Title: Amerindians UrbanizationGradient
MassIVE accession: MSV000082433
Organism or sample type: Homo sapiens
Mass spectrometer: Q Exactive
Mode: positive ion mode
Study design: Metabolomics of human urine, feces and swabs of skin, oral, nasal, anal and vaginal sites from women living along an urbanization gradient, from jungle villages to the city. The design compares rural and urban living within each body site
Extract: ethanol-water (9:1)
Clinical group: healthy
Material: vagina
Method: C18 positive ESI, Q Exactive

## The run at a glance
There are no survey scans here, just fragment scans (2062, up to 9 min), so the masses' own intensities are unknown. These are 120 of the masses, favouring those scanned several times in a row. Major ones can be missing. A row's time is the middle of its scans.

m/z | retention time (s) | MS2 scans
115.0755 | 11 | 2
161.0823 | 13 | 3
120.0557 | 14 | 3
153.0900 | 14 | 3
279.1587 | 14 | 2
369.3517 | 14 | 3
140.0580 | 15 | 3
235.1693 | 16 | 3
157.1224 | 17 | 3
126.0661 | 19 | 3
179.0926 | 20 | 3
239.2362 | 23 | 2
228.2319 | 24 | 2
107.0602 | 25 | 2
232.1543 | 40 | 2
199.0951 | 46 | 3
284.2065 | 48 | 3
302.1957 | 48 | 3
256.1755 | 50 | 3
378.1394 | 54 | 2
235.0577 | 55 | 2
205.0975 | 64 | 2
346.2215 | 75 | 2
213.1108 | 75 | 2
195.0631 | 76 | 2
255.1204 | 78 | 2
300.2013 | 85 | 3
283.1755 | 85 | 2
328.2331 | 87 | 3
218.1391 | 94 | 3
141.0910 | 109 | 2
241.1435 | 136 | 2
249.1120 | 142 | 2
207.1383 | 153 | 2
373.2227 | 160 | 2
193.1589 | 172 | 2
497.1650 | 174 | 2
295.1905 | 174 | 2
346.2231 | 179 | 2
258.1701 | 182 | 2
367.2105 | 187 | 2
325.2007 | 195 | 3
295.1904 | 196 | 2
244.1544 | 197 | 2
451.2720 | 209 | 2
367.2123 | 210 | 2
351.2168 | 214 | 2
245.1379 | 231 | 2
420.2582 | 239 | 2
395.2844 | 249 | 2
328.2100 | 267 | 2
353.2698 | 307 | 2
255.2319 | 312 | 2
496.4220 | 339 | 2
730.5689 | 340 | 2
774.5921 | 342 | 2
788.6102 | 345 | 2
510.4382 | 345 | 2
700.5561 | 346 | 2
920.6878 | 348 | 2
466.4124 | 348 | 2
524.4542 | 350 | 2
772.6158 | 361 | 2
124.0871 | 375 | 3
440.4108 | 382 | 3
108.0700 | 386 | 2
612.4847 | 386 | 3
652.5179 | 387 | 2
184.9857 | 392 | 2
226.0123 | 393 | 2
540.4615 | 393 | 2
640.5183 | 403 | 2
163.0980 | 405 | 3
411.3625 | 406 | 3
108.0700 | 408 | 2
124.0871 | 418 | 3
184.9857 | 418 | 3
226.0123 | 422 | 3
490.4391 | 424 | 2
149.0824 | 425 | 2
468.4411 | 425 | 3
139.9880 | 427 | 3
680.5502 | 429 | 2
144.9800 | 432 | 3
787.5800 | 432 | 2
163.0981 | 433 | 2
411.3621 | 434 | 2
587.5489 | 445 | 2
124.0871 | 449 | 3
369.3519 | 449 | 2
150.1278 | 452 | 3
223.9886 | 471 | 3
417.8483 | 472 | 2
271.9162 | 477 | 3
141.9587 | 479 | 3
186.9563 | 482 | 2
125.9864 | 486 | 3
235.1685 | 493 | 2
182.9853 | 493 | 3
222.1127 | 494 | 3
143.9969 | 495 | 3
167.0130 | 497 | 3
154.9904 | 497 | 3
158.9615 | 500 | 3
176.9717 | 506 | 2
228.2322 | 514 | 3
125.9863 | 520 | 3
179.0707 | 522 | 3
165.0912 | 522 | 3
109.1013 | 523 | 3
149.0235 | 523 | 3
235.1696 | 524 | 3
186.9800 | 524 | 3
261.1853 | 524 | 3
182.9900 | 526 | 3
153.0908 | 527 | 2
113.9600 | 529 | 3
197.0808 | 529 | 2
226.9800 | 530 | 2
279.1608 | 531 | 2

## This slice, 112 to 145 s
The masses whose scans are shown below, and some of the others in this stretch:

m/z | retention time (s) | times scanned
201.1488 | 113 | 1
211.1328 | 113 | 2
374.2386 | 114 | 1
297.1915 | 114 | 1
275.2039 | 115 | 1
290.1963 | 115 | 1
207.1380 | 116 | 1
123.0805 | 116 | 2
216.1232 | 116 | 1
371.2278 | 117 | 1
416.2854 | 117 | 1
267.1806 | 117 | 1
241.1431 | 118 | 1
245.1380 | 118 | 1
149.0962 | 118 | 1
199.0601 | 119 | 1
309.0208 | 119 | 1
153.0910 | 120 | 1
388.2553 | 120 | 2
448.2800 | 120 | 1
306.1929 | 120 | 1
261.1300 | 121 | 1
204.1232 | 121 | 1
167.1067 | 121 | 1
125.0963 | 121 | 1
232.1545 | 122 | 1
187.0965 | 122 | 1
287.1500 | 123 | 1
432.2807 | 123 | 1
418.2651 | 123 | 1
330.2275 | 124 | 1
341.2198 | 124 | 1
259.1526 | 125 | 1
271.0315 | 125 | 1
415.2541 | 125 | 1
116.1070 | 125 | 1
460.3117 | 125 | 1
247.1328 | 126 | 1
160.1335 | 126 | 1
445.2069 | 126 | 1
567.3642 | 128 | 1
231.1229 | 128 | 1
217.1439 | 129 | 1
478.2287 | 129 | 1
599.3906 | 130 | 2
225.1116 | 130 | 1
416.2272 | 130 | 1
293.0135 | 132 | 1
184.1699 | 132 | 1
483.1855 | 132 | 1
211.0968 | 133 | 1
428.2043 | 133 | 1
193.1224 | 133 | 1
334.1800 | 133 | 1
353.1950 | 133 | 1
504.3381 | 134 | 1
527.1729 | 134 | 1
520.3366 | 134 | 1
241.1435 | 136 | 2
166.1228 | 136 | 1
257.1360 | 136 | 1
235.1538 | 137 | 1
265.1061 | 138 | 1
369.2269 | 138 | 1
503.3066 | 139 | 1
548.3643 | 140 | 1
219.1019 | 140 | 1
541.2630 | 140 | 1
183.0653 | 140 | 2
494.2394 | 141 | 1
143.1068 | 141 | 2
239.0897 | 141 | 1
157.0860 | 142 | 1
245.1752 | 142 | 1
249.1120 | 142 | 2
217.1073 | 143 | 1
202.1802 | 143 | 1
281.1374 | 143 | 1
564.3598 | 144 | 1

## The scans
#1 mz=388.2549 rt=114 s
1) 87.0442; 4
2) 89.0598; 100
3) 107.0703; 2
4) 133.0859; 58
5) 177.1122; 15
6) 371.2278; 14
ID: Likely Octaethylene glycol, OCCOCCOCCOCCOCCOCCOCCOCCO (C16H34O9, [M+NH4]+). Class: Organooxygen compounds.
Candidates for C16H34O9 [M+NH4]+, with the chance of each: Octaethylene glycol, OCCOCCOCCOCCOCCOCCOCCOCCO, p=0.75 | not listed, p=0.25
Fragment ions: m/z 371.2278 C16H35O9+ | m/z 177.1122 C8H17O4+ from *CCOCCOCCOCCO | m/z 133.0859 C6H13O3+ from *CCOCCOCCO | m/z 89.0598 C4H9O2+ from *CCOCCO | m/z 87.0442 C4H7O2+

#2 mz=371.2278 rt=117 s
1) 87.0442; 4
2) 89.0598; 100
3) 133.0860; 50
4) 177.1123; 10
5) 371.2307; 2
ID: Elutes with scan 1, and the two masses fit one molecule, C16H34O9, as [M+NH4]+ there and [M+H]+ here. Best structure, with high confidence: Octaethylene glycol, OCCOCCOCCOCCOCCOCCOCCOCCO (C16H34O9, [M+H]+). Class: Organooxygen compounds.
Candidates for C16H34O9 [M+H]+, with the chance of each: Octaethylene glycol, OCCOCCOCCOCCOCCOCCOCCOCCO, p=0.92 | not listed, p=0.08
Fragment ions: m/z 371.2307 C16H35O9+ (precursor) | m/z 177.1123 C8H17O4+ from *CCOCCOCCOCCO | m/z 133.0860 C6H13O3+ from *CCOCCOCCO | m/z 89.0598 C4H9O2+ from *CCOCCO | m/z 87.0442 C4H7O2+

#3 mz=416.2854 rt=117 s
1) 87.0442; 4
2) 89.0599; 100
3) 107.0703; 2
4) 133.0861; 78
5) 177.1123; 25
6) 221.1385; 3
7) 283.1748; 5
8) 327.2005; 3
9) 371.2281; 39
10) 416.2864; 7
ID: C18H42NO9+; most likely C18H38O9 as [M+NH4]+. No structure assigned. Class: Organooxygen compounds.
Candidates for C18H38O9 [M+NH4]+, with the chance of each: 3,6,9,12,15,18,21,24-octaoxahexacosan-1-ol, CCOCCOCCOCCOCCOCCOCCOCCOCCO, p=0.41 | not listed, p=0.59
Fragment ions: m/z 416.2864 C18H42NO9+ (precursor) | m/z 371.2281 C16H35O9+ | m/z 283.1748 C12H27O7+ | m/z 177.1123 C8H17O4+ | m/z 133.0861 C6H13O3+ | m/z 89.0599 C4H9O2+ | m/z 87.0442 C4H7O2+

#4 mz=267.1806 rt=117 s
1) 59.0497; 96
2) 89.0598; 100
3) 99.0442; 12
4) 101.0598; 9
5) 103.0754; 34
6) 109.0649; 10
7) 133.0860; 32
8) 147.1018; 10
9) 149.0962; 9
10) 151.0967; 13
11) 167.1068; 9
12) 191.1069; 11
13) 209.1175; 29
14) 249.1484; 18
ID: C12H27O6+; most likely C12H26O6 as [M+H]+. No structure assigned. Class: Organooxygen compounds.
Fragment ions: m/z 167.1068 C10H15O2+ | m/z 151.0967 C6H15O4+ | m/z 149.0962 C10H13O+ | m/z 147.1018 C7H15O3+ | m/z 133.0860 C6H13O3+ | m/z 109.0649 C7H9O+ | m/z 103.0754 C5H11O2+ | m/z 101.0598 C5H9O2+ | m/z 99.0442 C5H7O2+ | m/z 89.0598 C4H9O2+ | m/z 59.0497 C3H7O+

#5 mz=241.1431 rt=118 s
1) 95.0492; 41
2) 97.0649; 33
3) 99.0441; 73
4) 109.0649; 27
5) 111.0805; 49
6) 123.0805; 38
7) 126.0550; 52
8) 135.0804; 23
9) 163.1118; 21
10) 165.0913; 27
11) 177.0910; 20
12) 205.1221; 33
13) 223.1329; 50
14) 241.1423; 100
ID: The ion is C13H21O4+. A better scan would help confirm this.
Candidates for C13H20O4 [M+H]+, with the chance of each: tridecane-2,5,8,11-tetrone, CCC(=O)CCC(=O)CCC(=O)CCC(C)=O, p=0.09 | tridecane-2,5,8,12-tetrone, CC(=O)CCCC(=O)CCC(=O)CCC(C)=O, p=0.05 | tridecane-2,5,9,12-tetrone, CC(=O)CCC(=O)CCCC(=O)CCC(C)=O, p=0.05 | not listed, p=0.81
Fragment ions: m/z 241.1423 C13H21O4+ (precursor) | m/z 223.1329 C13H19O3+ | m/z 205.1221 C13H17O2+ | m/z 177.0910 C11H13O2+ | m/z 165.0913 C10H13O2+ | m/z 163.1118 C11H15O+ | m/z 135.0804 C9H11O+ | m/z 123.0805 C8H11O+ | m/z 111.0805 C7H11O+ | m/z 109.0649 C7H9O+ | m/z 99.0441 C5H7O2+ | m/z 97.0649 C6H9O+ | m/z 95.0492 C6H7O+

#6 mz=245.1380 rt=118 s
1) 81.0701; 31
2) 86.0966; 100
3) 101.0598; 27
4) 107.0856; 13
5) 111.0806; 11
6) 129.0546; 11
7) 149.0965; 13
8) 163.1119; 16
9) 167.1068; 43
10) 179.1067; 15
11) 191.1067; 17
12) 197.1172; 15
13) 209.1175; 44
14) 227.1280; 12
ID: Mass differences fit H2O to 227.1280, 2 H2O to 209.1175, 3 H2O to 191.1067. Low-mass fragments fit 107.0856 C8H11+, 86.0966 C5H12N+, 81.0701 C6H9+. No confident formula. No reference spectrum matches.

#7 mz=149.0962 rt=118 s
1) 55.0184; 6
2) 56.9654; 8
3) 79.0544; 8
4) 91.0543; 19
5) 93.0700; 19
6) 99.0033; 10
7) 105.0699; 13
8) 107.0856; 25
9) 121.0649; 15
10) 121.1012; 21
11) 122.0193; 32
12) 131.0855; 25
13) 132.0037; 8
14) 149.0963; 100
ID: The ion is C10H13O+.
Fragment ions: m/z 149.0963 C10H13O+ (precursor) | m/z 131.0855 C10H11+ | m/z 121.0649 C8H9O+ | m/z 107.0856 C8H11+ | m/z 105.0699 C8H9+ | m/z 93.0700 C7H9+ | m/z 91.0543 C7H7+ | m/z 79.0544 C6H7+ | m/z 55.0184 C3H3O+

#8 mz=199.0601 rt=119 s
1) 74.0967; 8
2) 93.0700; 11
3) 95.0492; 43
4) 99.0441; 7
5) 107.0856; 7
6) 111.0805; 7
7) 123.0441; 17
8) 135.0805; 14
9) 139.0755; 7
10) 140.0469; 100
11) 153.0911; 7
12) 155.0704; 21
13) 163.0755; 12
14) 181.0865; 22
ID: [M+H]+ of C9H10O5; a weak lead is Syringic acid, COc1cc(C(=O)O)cc(OC)c1O or something close to it. Class: Benzene and substituted derivatives.
Candidates for C9H10O5 [M+H]+, with the chance of each: Syringic acid, COc1cc(C(=O)O)cc(OC)c1O, p=0.29 | 3-Hydroxy-4,5-dimethoxybenzoic acid, COc1cc(C(=O)O)cc(O)c1OC, p=0.16 | not listed, p=0.55
Fragment ions: m/z 155.0704 C8H11O3+ | m/z 140.0469 C7H8O3+• | m/z 123.0441 C7H7O2+ | m/z 111.0805 C7H11O+ | m/z 99.0441 C5H7O2+ | m/z 95.0492 C6H7O+ | m/z 93.0700 C7H9+

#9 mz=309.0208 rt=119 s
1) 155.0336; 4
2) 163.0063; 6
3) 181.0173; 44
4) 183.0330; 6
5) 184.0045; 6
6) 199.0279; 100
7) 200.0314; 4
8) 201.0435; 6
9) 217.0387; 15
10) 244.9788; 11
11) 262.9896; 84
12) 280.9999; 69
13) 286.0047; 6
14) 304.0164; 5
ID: Likely calcium adduct ion: CaC11H13N2O4S+.

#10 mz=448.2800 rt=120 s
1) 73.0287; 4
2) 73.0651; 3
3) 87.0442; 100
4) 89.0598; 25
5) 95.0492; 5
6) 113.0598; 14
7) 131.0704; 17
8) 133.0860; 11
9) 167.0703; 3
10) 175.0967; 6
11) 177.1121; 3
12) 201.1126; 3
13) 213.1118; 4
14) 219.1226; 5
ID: Low-mass fragments fit 89.0598 C4H9O2+, 87.0442 C4H7O2+. Ranked ion formulas (unconfirmed): C24H38N3O5+ 0.30; C22H43NO6P+ 0.10. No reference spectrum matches.

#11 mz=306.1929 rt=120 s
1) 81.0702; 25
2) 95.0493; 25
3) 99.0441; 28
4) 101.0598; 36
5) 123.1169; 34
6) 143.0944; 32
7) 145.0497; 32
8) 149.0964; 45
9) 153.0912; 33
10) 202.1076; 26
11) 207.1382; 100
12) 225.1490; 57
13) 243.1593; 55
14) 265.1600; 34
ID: Low-mass fragments fit 123.1169 C9H15+, 81.0702 C6H9+. Ranked ion formulas (unconfirmed): C14H28NO6+ 0.21. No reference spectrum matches.

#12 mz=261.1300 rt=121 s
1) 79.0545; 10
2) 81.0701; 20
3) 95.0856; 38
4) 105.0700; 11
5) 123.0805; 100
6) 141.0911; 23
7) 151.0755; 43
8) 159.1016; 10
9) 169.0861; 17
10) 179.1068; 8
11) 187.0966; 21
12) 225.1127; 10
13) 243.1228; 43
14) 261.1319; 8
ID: Tentatively pentaethylene glycol, OCCOCCOCCOCCOCCO (C10H22O6, [M+Na]+). This ion alone may not settle the call.
Fragment ions: m/z 261.1319 C10H22NaO6+ (precursor) | m/z 187.0966 C9H15O4+ | m/z 169.0861 C9H13O3+ | m/z 159.1016 C8H15O3+ | m/z 151.0755 C9H11O2+ | m/z 141.0911 C8H13O2+ | m/z 123.0805 C8H11O+ | m/z 105.0700 C8H9+ | m/z 95.0856 C7H11+ | m/z 81.0701 C6H9+ | m/z 79.0545 C6H7+

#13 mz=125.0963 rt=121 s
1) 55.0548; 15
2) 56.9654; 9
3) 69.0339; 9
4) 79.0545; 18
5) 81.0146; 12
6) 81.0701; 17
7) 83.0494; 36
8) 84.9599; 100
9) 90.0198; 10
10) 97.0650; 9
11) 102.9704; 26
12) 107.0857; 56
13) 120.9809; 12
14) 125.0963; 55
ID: C8H13O+; most likely C8H12O as [M+H]+. No structure assigned.

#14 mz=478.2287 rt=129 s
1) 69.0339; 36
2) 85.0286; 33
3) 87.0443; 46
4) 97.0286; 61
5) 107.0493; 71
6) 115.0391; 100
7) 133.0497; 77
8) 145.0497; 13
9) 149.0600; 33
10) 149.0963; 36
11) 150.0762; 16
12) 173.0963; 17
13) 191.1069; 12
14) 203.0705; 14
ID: C21H32O11, [M+NH4]+, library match (level 2). SMILES CC(CCc1ccc(O)cc1)OC1OC(COC2OCC(O)(CO)C2O)C(O)C(O)C1O Stereochemistry is not determined. Class: Lipids and lipid-like molecules > Fatty Acyls.
Fragment ions: m/z 203.0705 C12H11O3+ | m/z 191.1069 C12H15O2+ | m/z 173.0963 C12H13O+ | m/z 150.0762 C5H12NO4+ | m/z 149.0963 C10H13O+ | m/z 149.0600 C9H9O2+ | m/z 145.0497 C6H9O4+ | m/z 133.0497 C5H9O4+ | m/z 115.0391 C5H7O3+ | m/z 107.0493 C7H7O+ | m/z 97.0286 C5H5O2+ | m/z 87.0443 C4H7O2+ | m/z 85.0286 C4H5O2+ | m/z 69.0339 C4H5O+

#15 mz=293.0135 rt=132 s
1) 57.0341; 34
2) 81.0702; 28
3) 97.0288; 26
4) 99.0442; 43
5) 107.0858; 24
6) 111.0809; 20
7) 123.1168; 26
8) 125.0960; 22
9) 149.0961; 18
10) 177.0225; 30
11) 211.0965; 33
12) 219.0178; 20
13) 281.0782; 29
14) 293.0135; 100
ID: The ion is C9H10N4NaO2S2+. This ion alone may not settle the call.

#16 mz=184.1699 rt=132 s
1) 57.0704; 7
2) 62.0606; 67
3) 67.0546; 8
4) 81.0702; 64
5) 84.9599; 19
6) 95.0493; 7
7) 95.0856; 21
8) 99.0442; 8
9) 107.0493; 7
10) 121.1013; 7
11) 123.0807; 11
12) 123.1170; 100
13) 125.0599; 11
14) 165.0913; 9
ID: Ion formula probably C11H22NO+.
Fragment ions: m/z 123.1170 C9H15+ | m/z 95.0856 C7H11+ | m/z 95.0493 C6H7O+ | m/z 81.0702 C6H9+ | m/z 67.0546 C5H7+ | m/z 62.0606 C2H8NO+ | m/z 57.0704 C4H9+

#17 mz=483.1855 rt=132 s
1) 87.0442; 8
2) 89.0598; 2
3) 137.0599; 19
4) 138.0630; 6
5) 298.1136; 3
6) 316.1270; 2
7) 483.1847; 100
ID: Comes out with scan 14, and the two masses fit one molecule, C21H32O11, as [M+NH4]+ there and [M+Na]+ here. The ion is then C21H32NaO11+.
Fragment ions: m/z 483.1847 C21H32NaO11+ (precursor) | m/z 316.1270 C16H21NaO5+• | m/z 137.0599 C8H9O2+ | m/z 89.0598 C4H9O2+ | m/z 87.0442 C4H7O2+

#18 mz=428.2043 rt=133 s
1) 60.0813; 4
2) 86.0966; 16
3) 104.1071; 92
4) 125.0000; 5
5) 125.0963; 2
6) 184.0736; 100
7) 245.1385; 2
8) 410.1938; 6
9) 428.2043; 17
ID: Likely the lipid LPC 9:1;O2 (C17H34NO9P, [M+H]+).
Fragment ions: m/z 428.2043 C17H35NO9P+ (precursor) | m/z 410.1938 C17H33NO8P+ | m/z 184.0736 C5H15NO4P+ | m/z 125.0000 C2H6O4P+ | m/z 104.1071 C5H14NO+ | m/z 86.0966 C5H12N+ | m/z 60.0813 C3H10N+

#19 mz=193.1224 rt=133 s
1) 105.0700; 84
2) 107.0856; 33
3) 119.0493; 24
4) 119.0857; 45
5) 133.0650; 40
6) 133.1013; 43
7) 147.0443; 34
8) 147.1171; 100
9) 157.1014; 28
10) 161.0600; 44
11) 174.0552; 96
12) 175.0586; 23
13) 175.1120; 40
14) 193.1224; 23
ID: Mass differences fit H2O to 175.1120, 2 H2O to 157.1014, CH2O2 to 147.1171, C2H4O2 to 133.1013. Low-mass fragments fit 147.1171 C11H15+, 133.1013 C10H13+, 119.0857 C9H11+, 107.0856 C8H11+, 105.0700 C8H9+. No confident formula. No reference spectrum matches.

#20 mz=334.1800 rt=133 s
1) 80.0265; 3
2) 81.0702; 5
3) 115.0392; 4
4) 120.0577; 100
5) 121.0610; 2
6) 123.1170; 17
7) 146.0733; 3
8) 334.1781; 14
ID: C16H29ClNO4+; most likely C16H28ClNO4 as [M+H]+. No structure assigned.
Candidates for C16H28ClNO4 [M+H]+, with the chance of each: CC1(C)CC(OC(=O)CCCC(=O)O)CC(C)(C)N1CCCl (in silico), p=0.14 | not listed, p=0.86
Fragment ions: m/z 334.1781 C16H29ClNO4+ (precursor) | m/z 123.1170 C9H15+ | m/z 120.0577 C5H11ClN+ | m/z 81.0702 C6H9+

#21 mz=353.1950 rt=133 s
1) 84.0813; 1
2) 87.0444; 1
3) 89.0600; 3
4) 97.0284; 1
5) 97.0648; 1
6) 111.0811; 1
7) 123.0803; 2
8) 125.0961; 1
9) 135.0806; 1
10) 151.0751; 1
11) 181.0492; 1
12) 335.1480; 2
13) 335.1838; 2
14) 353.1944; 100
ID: Mass differences fit H2O to 335.1838. Low-mass fragments fit 111.0811 C7H11O+, 89.0600 C4H9O2+, 87.0444 C4H7O2+, 84.0813 C5H10N+. No confident formula. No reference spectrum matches.

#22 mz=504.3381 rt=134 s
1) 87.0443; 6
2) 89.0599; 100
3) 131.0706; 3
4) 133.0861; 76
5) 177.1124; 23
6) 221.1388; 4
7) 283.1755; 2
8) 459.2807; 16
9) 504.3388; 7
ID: Tentatively CCOCCOCCOCCOCCOCCOCCOCCOCCOCCOCCO (C22H46O11, [M+NH4]+). Class: Organooxygen compounds.
Candidates for C22H46O11 [M+NH4]+, with the chance of each: CCOCCOCCOCCOCCOCCOCCOCCOCCOCCOCCO, p=0.64 | OCCOCCOCCOCCOCCCCOCCOCCOCCOCCOCCO, p=0.03 | not listed, p=0.33
Fragment ions: m/z 504.3388 C22H50NO11+ (precursor) | m/z 459.2807 C20H43O11+ | m/z 177.1124 C8H17O4+ | m/z 133.0861 C6H13O3+ | m/z 89.0599 C4H9O2+ | m/z 87.0443 C4H7O2+

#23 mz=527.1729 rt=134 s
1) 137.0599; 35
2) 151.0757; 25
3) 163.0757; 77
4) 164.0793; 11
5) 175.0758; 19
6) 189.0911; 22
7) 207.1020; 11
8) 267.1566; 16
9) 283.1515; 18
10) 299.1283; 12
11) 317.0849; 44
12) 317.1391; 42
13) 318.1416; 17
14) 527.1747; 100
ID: C22H32NaO13+; most likely C22H32O13 as [M+Na]+. No structure assigned. A better scan would help confirm this.
Candidates for C22H32O13 [M+Na]+, with the chance of each: COc1cc(C=CCO)cc(OC)c1OC1OC(COC2OCC(O)(CO)C2O)C(O)C(O)C1O, p=0.14 | not listed, p=0.86
Fragment ions: m/z 527.1747 C22H32NaO13+ (precursor) | m/z 317.1391 C18H21O5+ | m/z 317.0849 C11H18NaO9+ | m/z 283.1515 C13H24NaO5+ | m/z 267.1566 C13H24NaO4+ | m/z 207.1020 C12H15O3+ | m/z 189.0911 C12H13O2+ | m/z 175.0758 C11H11O2+ | m/z 163.0757 C10H11O2+ | m/z 151.0757 C9H11O2+ | m/z 137.0599 C8H9O2+

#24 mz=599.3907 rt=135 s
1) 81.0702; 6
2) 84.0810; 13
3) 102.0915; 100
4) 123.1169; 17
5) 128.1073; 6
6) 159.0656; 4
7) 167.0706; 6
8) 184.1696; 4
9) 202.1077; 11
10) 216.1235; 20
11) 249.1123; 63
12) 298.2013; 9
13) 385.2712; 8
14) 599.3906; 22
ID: Low-mass fragments fit 128.1073 C7H14NO+, 123.1169 C9H15+, 84.0810 C5H10N+, 81.0702 C6H9+. Ranked ion formulas (unconfirmed): C31H55N2O9+ 0.29. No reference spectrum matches.

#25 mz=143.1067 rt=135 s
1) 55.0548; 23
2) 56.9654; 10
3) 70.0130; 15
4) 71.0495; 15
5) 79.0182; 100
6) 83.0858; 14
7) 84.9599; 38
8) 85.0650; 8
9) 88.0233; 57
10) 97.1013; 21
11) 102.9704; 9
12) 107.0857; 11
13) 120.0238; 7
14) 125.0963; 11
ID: The ion is C8H15O2+. May be an in-source fragment. Much of the strong signal is not assigned to this ion.

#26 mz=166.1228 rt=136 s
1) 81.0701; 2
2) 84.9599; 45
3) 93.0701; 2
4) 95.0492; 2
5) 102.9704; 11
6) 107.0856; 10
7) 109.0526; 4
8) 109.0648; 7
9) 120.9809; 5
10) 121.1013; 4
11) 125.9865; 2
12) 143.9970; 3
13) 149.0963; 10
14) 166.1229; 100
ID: The ion is C10H16NO+.

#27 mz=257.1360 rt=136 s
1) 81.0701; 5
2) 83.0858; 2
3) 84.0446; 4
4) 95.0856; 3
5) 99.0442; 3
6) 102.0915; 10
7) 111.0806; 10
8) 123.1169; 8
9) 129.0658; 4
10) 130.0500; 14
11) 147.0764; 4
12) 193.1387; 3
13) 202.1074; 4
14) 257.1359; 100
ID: The ion is C11H22NaO5+. This ion alone may not settle the call.

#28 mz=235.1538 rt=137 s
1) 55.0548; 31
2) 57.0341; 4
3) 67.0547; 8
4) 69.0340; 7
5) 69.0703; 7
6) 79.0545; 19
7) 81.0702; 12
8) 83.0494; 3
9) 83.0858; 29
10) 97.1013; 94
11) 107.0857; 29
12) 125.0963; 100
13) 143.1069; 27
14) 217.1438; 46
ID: A weak lead: MG 8:0;O, C11H22O5, [M+H]+.
Fragment ions: m/z 217.1438 C11H21O4+ | m/z 143.1069 C8H15O2+ | m/z 125.0963 C8H13O+ | m/z 107.0857 C8H11+ | m/z 97.1013 C7H13+ | m/z 83.0858 C6H11+ | m/z 81.0702 C6H9+ | m/z 79.0545 C6H7+ | m/z 69.0703 C5H9+ | m/z 69.0340 C4H5O+ | m/z 67.0547 C5H7+ | m/z 55.0548 C4H7+

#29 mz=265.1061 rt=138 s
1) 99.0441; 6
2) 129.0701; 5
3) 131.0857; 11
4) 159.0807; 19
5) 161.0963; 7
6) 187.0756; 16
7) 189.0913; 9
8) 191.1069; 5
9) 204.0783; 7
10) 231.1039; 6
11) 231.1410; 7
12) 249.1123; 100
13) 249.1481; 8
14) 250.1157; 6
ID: Ranked ion formulas (unconfirmed): C14H17O5+ 0.64. If C14H17O5+: fragments: 191.1069 C12H15O2+, 189.0913 C12H13O2+, 187.0756 C12H11O2+, 161.0963 C11H13O+, 159.0807 C11H11O+, 131.0857 C10H11+, 129.0701 C10H9+, 99.0441 C5H7O2+. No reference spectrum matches.

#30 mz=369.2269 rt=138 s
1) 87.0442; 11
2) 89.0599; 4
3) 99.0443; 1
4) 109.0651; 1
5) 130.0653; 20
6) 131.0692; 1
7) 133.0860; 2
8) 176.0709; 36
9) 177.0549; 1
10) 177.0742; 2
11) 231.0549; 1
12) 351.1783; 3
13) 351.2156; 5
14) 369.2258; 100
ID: Ion formula probably C18H34NaO6+. A better scan would help confirm this.

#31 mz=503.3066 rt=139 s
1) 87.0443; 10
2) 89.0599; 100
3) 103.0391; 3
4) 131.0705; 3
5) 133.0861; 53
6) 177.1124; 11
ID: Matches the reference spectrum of undecaethylene glycol. Formula C22H46O12, ion [M+H]+, structure OCCOCCOCCOCCOCCOCCOCCOCCOCCOCCOCCO.
Fragment ions: m/z 177.1124 C8H17O4+ from *CCOCCOCCOCCO | m/z 133.0861 C6H13O3+ from *CCOCCOCCO | m/z 131.0705 C6H11O3+ | m/z 89.0599 C4H9O2+ from *CCOCCO | m/z 87.0443 C4H7O2+

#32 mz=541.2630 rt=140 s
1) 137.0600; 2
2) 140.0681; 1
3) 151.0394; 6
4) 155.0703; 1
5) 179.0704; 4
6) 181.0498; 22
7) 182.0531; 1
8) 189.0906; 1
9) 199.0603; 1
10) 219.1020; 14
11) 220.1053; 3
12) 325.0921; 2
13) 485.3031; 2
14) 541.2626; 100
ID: Elutes with scan 31, and together they fit one molecule, C22H46O12, as [M+H]+ there and [M+K]+ here. Likely undecaethylene glycol, OCCOCCOCCOCCOCCOCCOCCOCCOCCOCCOCCO (C22H46O12, [M+K]+). Class: Organooxygen compounds. This ion alone may not settle the call.
Fragment ions: m/z 541.2626 C22H46KO12+ (precursor) | m/z 219.1020 C13H15O3+ | m/z 199.0603 C9H11O5+ | m/z 189.0906 C12H13O2+ | m/z 181.0498 C9H9O4+ | m/z 179.0704 C10H11O3+ | m/z 155.0703 C8H11O3+ | m/z 151.0394 C8H7O3+ | m/z 137.0600 C8H9O2+

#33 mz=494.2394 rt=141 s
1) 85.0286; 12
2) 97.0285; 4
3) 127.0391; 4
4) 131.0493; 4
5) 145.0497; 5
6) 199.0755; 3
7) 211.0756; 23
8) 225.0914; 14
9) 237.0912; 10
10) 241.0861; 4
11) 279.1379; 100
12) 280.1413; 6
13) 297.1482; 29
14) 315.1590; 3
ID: C25H36NO9+; most likely C25H32O9 as [M+NH4]+. No structure assigned. Much of the strong signal is not assigned to this ion.

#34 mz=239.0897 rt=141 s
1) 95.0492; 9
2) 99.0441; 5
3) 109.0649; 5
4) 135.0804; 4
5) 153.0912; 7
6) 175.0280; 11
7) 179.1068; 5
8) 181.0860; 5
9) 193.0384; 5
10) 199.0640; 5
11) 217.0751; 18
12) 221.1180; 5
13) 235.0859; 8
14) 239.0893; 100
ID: C10H16NaO5+; most likely C10H16O5 as [M+Na]+. No structure assigned. This ion alone may not settle the call.
Fragment ions: m/z 239.0893 C10H16NaO5+ (precursor) | m/z 181.0860 C10H13O3+ | m/z 153.0912 C9H13O2+ | m/z 135.0804 C9H11O+ | m/z 109.0649 C7H9O+ | m/z 99.0441 C5H7O2+ | m/z 95.0492 C6H7O+

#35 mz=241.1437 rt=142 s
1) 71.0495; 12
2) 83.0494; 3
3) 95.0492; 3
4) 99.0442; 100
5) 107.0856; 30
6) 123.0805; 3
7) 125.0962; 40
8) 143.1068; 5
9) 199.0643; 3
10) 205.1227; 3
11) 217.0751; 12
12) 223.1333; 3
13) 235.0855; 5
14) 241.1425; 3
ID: C13H21O4+; most likely C13H20O4 as [M+H]+. No structure assigned.
Candidates for C13H20O4 [M+H]+, with the chance of each: 6,6-dimethylundecane-2,5,7,10-tetrone, CC(=O)CCC(=O)C(C)(C)C(=O)CCC(C)=O (in silico), p=0.13 | tridecane-2,5,9,12-tetrone, CC(=O)CCC(=O)CCCC(=O)CCC(C)=O, p=0.08 | CC12CCC3(OO1)C(C)(C)CCC(=O)C3(C)O2, p=0.03 | not listed, p=0.76
Fragment ions: m/z 241.1425 C13H21O4+ (precursor) | m/z 143.1068 C8H15O2+ | m/z 125.0962 C8H13O+ | m/z 107.0856 C8H11+ | m/z 99.0442 C5H7O2+ | m/z 71.0495 C4H7O+

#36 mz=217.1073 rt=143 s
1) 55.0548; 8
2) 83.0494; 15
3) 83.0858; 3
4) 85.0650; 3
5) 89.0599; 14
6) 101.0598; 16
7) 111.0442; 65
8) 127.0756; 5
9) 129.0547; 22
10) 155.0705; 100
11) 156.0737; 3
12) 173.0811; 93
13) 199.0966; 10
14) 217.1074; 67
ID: Elutes with scan 34, and together they fit one molecule, C10H16O5, as [M+Na]+ there and [M+H]+ here. Tentatively Lactone G (AA-DEG), O=C1CCCCC(=O)OCCOCCO1 (C10H16O5, [M+H]+).
Candidates for C10H16O5 [M+H]+, with the chance of each: Lactone G (AA-DEG), O=C1CCCCC(=O)OCCOCCO1, p=0.63 | not listed, p=0.37
Fragment ions: m/z 217.1074 C10H17O5+ (precursor) | m/z 199.0966 C10H15O4+ | m/z 173.0811 C8H13O4+ | m/z 155.0705 C8H11O3+ | m/z 129.0547 C6H9O3+ | m/z 127.0756 C7H11O2+ | m/z 111.0442 C6H7O2+ | m/z 101.0598 C5H9O2+ | m/z 89.0599 C4H9O2+ | m/z 83.0494 C5H7O+ | m/z 55.0548 C4H7+

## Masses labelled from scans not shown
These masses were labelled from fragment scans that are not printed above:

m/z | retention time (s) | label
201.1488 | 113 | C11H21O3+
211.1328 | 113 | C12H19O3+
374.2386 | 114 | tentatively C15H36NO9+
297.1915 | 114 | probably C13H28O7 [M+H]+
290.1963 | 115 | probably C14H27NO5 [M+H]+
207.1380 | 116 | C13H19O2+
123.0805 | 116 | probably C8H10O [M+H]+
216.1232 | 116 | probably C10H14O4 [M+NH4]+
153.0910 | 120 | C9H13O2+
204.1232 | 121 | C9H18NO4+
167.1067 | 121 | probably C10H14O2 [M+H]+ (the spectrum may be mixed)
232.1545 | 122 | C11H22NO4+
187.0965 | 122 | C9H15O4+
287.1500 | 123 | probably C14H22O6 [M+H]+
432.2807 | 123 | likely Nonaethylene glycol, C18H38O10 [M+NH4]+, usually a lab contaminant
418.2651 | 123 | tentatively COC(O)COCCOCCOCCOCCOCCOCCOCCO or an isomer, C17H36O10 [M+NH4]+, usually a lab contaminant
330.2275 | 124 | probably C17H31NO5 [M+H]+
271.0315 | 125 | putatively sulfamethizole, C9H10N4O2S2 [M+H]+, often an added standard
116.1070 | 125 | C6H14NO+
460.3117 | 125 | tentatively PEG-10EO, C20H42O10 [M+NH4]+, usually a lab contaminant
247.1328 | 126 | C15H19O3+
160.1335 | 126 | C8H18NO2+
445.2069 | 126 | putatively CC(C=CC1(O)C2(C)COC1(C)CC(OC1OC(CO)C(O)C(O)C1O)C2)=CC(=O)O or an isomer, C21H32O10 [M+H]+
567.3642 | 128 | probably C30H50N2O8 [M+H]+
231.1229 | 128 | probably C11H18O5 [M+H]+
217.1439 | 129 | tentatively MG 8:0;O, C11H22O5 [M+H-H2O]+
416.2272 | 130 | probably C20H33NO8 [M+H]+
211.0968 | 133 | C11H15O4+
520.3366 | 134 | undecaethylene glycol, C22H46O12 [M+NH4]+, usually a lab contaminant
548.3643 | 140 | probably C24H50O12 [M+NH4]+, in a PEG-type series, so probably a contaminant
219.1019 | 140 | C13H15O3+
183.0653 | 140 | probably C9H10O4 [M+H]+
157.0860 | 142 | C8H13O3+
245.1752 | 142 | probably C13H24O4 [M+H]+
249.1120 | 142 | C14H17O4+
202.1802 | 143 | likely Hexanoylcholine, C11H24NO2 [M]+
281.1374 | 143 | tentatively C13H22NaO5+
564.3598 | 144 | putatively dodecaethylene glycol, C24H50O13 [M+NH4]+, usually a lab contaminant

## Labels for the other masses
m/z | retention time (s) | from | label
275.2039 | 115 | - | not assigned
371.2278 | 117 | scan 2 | Octaethylene glycol, C16H34O9 [M+H]+, usually a lab contaminant
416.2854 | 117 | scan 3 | probably C18H38O9 [M+NH4]+, in a PEG-type series, so probably a contaminant
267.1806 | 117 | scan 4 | probably C12H26O6 [M+H]+
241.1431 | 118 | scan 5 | probably C13H21O4+
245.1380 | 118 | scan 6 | not assigned
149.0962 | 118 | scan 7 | C10H13O+
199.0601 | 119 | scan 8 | tentatively Syringic acid or an isomer, C9H10O5 [M+H]+
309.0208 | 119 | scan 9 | probably a calcium adduct ion
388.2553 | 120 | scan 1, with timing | probably [M+NH4]+ of the molecule that gives 371.2278 (Octaethylene glycol), usually a lab contaminant
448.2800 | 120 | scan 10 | not assigned
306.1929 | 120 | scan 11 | not assigned
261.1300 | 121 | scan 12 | tentatively pentaethylene glycol, C10H22O6 [M+Na]+, usually a lab contaminant
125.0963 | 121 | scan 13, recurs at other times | probably C8H12O [M+H]+ (perhaps background, or a peak's tail)
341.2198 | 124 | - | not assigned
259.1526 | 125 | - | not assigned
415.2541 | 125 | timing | probably [M+H]+ of the molecule that gives 432.2807 (likely Nonaethylene glycol), usually a lab contaminant
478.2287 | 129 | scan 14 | putatively CC(CCc1ccc(O)cc1)OC1OC(COC2OCC(O)(CO)C2O)C(O)C(O)C1O or an isomer, C21H32O11 [M+NH4]+
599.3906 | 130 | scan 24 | not assigned
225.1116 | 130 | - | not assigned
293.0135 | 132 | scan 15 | probably C9H10N4NaO2S2+
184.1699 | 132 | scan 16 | tentatively C11H22NO+
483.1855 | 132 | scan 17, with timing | probably [M+Na]+ of the molecule that gives 478.2287 (C21H32O11)
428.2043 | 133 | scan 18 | likely LPC 9:1;O2, C17H34NO9P [M+H]+
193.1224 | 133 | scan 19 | not assigned
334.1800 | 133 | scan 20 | probably C16H28ClNO4 [M+H]+
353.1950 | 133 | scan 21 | not assigned
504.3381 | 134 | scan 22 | tentatively CCOCCOCCOCCOCCOCCOCCOCCOCCOCCOCCO, C22H46O11 [M+NH4]+, usually a lab contaminant
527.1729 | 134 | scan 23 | probably C22H32O13 [M+Na]+
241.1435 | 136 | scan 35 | probably C13H20O4 [M+H]+
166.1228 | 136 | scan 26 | probably C10H16NO+
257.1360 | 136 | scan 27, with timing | probably [M+Na]+ of the molecule that gives 235.1538 (tentatively MG 8:0;O)
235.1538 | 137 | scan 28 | tentatively MG 8:0;O, C11H22O5 [M+H]+
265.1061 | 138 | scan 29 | not assigned
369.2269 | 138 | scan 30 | tentatively C18H34NaO6+
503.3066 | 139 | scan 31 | putatively undecaethylene glycol, C22H46O12 [M+H]+, usually a lab contaminant
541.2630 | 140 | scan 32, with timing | probably [M+K]+ of the molecule that gives 503.3066 (putatively undecaethylene glycol), usually a lab contaminant
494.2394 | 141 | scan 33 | probably C25H32O9 [M+NH4]+ (the spectrum may be mixed)
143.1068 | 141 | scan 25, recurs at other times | probably C8H15O2+ (the spectrum may be mixed) (perhaps background, or a peak's tail)
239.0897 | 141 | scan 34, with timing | probably [M+Na]+ of the molecule that gives 217.1073 (tentatively Lactone G (AA-DEG)), usually a lab contaminant
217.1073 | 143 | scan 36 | tentatively Lactone G (AA-DEG), C10H16O5 [M+H]+, usually a lab contaminant

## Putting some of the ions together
- At 117 s, 2 masses probably come from one molecule, Octaethylene glycol (C16H34O9), usually a lab contaminant: 371.2278 [M+H]+ and 388.2553 [M+NH4]+.
- At 123 s, 2 masses probably come from one molecule, likely Nonaethylene glycol (C18H38O10), usually a lab contaminant: 432.2807 [M+NH4]+ and 415.2541 [M+H]+.
- At 129 s, 2 masses probably come from one molecule, putatively CC(CCc1ccc(O)cc1)OC1OC(COC2OCC(O)(CO)C2O)C(O)C(O)C1O or an isomer (C21H32O11): 478.2287 [M+NH4]+ and 483.1855 [M+Na]+.
- At 137 s, 2 masses probably come from one molecule, tentatively MG 8:0;O (C11H22O5): 235.1538 [M+H]+ and 257.1360 [M+Na]+.
- At 139 s, 2 masses probably come from one molecule, putatively undecaethylene glycol (C22H46O12), usually a lab contaminant: 503.3066 [M+H]+ and 541.2630 [M+K]+.
- At 143 s, 2 masses probably come from one molecule, tentatively Lactone G (AA-DEG) (C10H16O5), usually a lab contaminant: 217.1073 [M+H]+ and 239.0897 [M+Na]+.